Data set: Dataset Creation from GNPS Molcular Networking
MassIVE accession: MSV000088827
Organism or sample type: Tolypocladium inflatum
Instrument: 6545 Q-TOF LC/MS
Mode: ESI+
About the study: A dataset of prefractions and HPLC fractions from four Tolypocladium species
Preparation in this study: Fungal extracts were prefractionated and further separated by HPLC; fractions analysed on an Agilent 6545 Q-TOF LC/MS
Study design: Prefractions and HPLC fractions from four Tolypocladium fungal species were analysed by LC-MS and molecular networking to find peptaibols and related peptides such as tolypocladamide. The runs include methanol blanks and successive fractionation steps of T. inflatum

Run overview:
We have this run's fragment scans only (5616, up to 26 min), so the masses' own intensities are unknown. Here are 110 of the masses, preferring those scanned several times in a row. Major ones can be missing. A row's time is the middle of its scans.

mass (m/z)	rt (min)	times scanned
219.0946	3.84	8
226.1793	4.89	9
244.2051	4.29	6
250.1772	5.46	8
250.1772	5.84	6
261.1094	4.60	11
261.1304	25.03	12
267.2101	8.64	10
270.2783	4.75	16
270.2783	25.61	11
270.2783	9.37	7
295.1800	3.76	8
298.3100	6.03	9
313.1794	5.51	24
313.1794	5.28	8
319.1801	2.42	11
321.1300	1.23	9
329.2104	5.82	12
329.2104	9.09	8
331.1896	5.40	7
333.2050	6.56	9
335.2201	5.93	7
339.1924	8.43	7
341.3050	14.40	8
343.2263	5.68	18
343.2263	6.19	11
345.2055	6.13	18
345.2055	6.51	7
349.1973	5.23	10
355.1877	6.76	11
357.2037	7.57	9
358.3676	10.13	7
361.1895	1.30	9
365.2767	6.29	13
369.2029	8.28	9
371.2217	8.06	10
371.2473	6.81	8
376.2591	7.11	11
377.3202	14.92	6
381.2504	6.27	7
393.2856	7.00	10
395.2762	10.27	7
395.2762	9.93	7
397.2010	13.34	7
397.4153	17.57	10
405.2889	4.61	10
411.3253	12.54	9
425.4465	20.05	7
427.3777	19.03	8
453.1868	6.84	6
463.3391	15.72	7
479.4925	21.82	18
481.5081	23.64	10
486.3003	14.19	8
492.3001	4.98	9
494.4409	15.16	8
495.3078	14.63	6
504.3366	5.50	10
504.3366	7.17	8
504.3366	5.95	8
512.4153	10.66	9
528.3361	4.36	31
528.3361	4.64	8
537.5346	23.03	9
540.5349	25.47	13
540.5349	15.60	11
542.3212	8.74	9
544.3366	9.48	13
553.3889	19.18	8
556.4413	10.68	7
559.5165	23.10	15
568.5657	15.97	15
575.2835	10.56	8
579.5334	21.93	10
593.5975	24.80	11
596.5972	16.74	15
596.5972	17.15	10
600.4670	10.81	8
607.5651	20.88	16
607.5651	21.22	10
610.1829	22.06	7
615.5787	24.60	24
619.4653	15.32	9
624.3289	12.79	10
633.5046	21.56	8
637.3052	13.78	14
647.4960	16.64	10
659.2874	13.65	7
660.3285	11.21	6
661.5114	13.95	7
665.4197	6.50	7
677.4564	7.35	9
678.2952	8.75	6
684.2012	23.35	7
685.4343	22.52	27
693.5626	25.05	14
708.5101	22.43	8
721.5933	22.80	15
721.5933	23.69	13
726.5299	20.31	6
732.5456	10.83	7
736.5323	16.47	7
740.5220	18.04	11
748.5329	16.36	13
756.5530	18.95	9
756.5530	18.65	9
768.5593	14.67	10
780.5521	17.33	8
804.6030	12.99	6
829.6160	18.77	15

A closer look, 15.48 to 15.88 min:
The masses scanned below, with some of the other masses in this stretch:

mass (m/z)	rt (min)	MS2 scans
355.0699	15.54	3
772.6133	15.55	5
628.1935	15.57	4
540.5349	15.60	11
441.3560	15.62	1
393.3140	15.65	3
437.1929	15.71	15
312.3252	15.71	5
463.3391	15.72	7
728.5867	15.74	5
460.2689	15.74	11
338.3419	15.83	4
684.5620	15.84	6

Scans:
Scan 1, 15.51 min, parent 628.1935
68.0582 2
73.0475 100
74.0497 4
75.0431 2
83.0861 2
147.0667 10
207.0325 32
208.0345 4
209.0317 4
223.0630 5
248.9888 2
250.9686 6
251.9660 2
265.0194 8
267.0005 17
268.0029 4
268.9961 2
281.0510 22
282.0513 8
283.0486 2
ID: Reads as siloxane background ion.

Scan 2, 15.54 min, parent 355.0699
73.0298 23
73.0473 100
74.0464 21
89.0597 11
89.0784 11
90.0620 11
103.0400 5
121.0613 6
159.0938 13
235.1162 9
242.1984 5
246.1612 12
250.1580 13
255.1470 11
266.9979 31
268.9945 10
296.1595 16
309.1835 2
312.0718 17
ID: Reads as siloxane background ion. This scan alone may not settle the call.

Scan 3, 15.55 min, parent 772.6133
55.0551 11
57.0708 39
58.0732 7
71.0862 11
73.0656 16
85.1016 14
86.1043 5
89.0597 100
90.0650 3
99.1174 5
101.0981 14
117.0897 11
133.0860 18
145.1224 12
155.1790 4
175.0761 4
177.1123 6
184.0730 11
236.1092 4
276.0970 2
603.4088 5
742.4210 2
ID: Tentatively CCCCCCCCCCCCCCCCCCOCCOCCOCCOCCOCCOCCOCCOCCOCCOCCOCCO or a related isomer (C40H82O12, [M+NH4]+).
Fragment ions: 55.0551 C4H7+; 57.0708 C4H9+; 71.0862 C5H11+; 73.0656 C4H9O+; 85.1016 C6H13+; 89.0597 C4H9O2+; 99.1174 C7H15+; 133.0860 C6H13O3+; 145.1224 C8H17O2+; 155.1790 C11H23+; 175.0761 C11H11O2+; 177.1123 C8H17O4+

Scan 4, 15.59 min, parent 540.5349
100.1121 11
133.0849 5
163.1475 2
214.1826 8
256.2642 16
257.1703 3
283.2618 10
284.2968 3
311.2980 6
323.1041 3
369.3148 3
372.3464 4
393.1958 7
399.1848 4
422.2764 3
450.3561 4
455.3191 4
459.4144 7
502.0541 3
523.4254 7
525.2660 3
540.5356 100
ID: The ion is C34H70NO3+. This scan alone may not settle the call.

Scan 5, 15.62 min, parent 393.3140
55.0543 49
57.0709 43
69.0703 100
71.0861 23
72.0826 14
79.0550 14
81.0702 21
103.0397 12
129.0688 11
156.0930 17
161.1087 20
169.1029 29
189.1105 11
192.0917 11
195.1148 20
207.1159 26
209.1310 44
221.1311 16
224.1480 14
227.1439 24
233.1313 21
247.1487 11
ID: By mass alone: 81.0702 C6H9+, 55.0543 C4H7+.

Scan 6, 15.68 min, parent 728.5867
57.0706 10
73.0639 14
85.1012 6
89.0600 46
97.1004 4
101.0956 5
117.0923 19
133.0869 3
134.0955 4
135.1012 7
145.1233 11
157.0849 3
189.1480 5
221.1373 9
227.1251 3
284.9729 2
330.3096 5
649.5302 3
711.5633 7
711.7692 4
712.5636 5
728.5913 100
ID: Tentatively CCCCCCCCCCCCCCCCCCOCCOCCOCCOCCOCCOCCOCCOCCOCCOCCO or a related isomer (C38H78O11, [M+NH4]+).
Fragment ions: 57.0706 C4H9+; 73.0639 C4H9O+; 85.1012 C6H13+; 97.1004 C7H13+; 101.0956 C6H13O+; 135.1012 C6H15O3+; 157.0849 C8H13O3+; 189.1480 C10H21O3+; 728.5913 C38H82NO11+ (precursor)

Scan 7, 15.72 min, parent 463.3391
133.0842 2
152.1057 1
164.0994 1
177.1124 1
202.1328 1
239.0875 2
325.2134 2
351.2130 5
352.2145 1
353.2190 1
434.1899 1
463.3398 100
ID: Best ion formula, uncertain: C26H48NaO5+. This ion alone may not settle the call.

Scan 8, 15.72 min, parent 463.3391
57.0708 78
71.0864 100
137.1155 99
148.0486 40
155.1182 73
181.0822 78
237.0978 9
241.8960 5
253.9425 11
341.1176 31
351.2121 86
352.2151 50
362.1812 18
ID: Best ion formula, uncertain: C26H48NaO5+. This ion alone may not settle the call.

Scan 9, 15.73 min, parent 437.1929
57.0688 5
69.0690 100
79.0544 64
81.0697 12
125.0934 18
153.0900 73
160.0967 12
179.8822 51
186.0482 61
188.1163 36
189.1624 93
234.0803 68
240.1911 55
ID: Best ion formula, uncertain: C24H30NaO6+. This scan alone may not settle the call.

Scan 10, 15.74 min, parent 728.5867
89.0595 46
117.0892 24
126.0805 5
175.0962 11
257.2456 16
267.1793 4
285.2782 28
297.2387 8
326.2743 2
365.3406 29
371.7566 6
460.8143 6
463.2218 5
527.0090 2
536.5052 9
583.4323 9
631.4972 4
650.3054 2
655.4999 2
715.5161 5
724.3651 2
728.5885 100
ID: Best ion formula, uncertain: C38H82NO11+. This scan alone may not settle the call.
Fragment ions: 175.0962 C8H15O4+; 267.1793 C12H27O6+; 285.2782 C18H37O2+; 365.3406 C24H45O2+; 655.4999 C34H71O11+ (loss of C4H11N); 728.5885 C38H82NO11+ (precursor)
Possible structures for C38H78O11 [M+NH4]+ (probability): CCCCCCCCCCCCCCCCCCOCCOCCOCCOCCOCCOCCOCCOCCOCCOCCO 0.28; none of these 0.72

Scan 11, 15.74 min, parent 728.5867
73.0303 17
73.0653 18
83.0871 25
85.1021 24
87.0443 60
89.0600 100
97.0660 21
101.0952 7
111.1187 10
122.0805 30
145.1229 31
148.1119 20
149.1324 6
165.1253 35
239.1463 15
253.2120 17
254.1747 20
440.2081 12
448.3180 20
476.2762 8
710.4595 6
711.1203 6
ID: Best ion formula, uncertain: C38H82NO11+. Class: Organooxygen compounds.
Fragment ions: 73.0653 C4H9O+; 85.1021 C6H13+; 87.0443 C4H7O2+; 101.0952 C6H13O+; 145.1229 C8H17O2+; 149.1324 C11H17+; 254.1747 C14H24NO3+

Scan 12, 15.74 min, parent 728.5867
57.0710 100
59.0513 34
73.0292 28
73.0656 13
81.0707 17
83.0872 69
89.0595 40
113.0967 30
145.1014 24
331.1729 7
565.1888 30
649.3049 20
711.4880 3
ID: Ion C38H82NO11+, likely [M+NH4]+ of C38H78O11; structure open.

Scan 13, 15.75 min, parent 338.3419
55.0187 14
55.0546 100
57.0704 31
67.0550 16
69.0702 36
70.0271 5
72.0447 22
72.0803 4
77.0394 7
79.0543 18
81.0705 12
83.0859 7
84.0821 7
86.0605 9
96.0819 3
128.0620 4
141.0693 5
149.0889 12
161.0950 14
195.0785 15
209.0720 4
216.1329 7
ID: Ion C22H44NO+, likely [M+H]+ of C22H43NO; structure open.
Fragment ions: 55.0187 C3H3O+; 55.0546 C4H7+; 57.0704 C4H9+; 67.0550 C5H7+; 69.0702 C5H9+; 72.0447 C3H6NO+; 72.0803 C4H10N+; 77.0394 C6H5+; 79.0543 C6H7+; 81.0705 C6H9+; 83.0859 C6H11+; 86.0605 C4H8NO+

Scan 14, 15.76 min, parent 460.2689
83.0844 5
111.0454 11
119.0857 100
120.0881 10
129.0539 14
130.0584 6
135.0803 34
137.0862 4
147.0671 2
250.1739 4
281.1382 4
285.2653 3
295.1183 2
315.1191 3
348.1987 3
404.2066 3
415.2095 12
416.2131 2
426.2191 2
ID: Best ion formula, uncertain: C26H38NO6+. This scan alone may not settle the call.
Fragment ions: 119.0857 C9H11+; 129.0539 C6H9O3+; 135.0803 C9H11O+; 281.1382 C15H21O5+

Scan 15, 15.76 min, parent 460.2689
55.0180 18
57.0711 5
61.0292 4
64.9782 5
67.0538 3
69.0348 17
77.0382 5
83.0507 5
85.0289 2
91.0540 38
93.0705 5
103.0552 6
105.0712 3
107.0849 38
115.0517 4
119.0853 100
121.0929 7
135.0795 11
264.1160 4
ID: Best ion formula, uncertain: C26H38NO6+. This scan alone may not settle the call.
Fragment ions: 55.0180 C3H3O+; 77.0382 C6H5+; 91.0540 C7H7+; 93.0705 C7H9+; 107.0849 C8H11+; 119.0853 C9H11+; 135.0795 C9H11O+

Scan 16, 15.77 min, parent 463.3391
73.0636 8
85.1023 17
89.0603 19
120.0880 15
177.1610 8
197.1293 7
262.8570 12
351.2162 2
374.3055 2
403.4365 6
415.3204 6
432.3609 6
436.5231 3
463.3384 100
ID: Best ion formula, uncertain: C26H48NaO5+. This ion alone may not settle the call.

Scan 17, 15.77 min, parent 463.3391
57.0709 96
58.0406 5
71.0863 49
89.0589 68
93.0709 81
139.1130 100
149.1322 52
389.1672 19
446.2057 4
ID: Best ion formula, uncertain: C26H48NaO5+. This ion alone may not settle the call.

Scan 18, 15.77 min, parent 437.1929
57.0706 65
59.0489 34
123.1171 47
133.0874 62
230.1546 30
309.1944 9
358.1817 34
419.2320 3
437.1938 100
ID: Best ion formula, uncertain: C24H30NaO6+. This scan alone may not settle the call.
Fragment ions: 57.0706 C4H9+; 59.0489 C3H7O+; 123.1171 C9H15+; 437.1938 C24H30NaO6+ (precursor)
Possible structures for C24H30O6 [M+Na]+ (probability): Dimethyldibenzylidene sorbitol, Cc1ccc(C2OC3COC(c4ccc(C)c(C)c4)OC3C(C(O)CO)O2)cc1C 0.32; CCc1ccc(C2OC3COC(c4ccc(CC)cc4)OC3C(C(O)CO)O2)cc1 0.03; none of these 0.65

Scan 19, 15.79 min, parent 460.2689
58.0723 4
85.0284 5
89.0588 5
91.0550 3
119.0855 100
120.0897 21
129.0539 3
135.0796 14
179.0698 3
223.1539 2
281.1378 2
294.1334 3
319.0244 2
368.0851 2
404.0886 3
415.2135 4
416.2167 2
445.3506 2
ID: Best ion formula, uncertain: C26H38NO6+. This scan alone may not settle the call.
Fragment ions: 85.0284 C4H5O2+; 119.0855 C9H11+; 135.0796 C9H11O+

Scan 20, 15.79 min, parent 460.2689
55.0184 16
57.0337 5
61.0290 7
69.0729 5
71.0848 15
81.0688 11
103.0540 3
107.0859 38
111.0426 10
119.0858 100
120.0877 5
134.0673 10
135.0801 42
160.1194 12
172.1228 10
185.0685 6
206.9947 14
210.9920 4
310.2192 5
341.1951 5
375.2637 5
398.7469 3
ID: Best ion formula, uncertain: C26H38NO6+. This scan alone may not settle the call.
Fragment ions: 55.0184 C3H3O+; 57.0337 C3H5O+; 61.0290 C2H5O2+; 71.0848 C5H11+; 81.0688 C6H9+; 107.0859 C8H11+; 119.0858 C9H11+; 135.0801 C9H11O+; 341.1951 C18H29O6+

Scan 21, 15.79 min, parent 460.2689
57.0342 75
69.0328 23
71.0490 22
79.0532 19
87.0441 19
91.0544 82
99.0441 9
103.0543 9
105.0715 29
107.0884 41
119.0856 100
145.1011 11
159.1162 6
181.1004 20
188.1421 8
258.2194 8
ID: Best ion formula, uncertain: C26H38NO6+. This scan alone may not settle the call.
Fragment ions: 57.0342 C3H5O+; 69.0328 C4H5O+; 71.0490 C4H7O+; 79.0532 C6H7+; 87.0441 C4H7O2+; 91.0544 C7H7+; 99.0441 C5H7O2+; 103.0543 C8H7+; 119.0856 C9H11+; 145.1011 C11H13+; 159.1162 C12H15+; 181.1004 C14H13+

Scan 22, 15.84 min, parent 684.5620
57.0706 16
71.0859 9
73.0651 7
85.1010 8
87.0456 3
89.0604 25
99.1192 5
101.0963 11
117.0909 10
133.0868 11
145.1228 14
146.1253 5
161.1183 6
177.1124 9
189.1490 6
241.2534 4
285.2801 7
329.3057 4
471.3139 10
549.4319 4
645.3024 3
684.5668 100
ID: By mass alone: 117.0909 C6H13O2+, 101.0963 C6H13O+, 85.1010 C6H13+, 73.0651 C4H9O+.

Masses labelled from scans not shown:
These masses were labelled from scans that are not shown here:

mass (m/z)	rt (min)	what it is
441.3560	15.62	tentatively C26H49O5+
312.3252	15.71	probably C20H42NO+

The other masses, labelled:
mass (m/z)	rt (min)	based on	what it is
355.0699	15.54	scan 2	probably a siloxane background ion
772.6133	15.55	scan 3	tentatively CCCCCCCCCCCCCCCCCCOCCOCCOCCOCCOCCOCCOCCOCCOCCOCCOCCO or an isomer, C40H82O12 [M+NH4]+, usually a lab contaminant
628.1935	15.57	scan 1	probably a siloxane background ion
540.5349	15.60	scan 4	probably C34H70NO3+
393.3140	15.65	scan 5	no label
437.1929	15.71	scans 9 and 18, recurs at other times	tentatively C24H30NaO6+ (perhaps background, or a peak's tail)
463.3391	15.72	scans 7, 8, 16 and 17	tentatively C26H48NaO5+
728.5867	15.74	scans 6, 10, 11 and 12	tentatively CCCCCCCCCCCCCCCCCCOCCOCCOCCOCCOCCOCCOCCOCCOCCOCCO or an isomer, C38H78O11 [M+NH4]+, usually a lab contaminant
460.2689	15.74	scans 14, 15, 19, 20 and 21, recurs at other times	tentatively C26H38NO6+ (perhaps background, or a peak's tail)
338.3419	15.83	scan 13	probably C22H43NO [M+H]+
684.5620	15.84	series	likely an ethoxylated polymer, one of a series with steps of C2H4O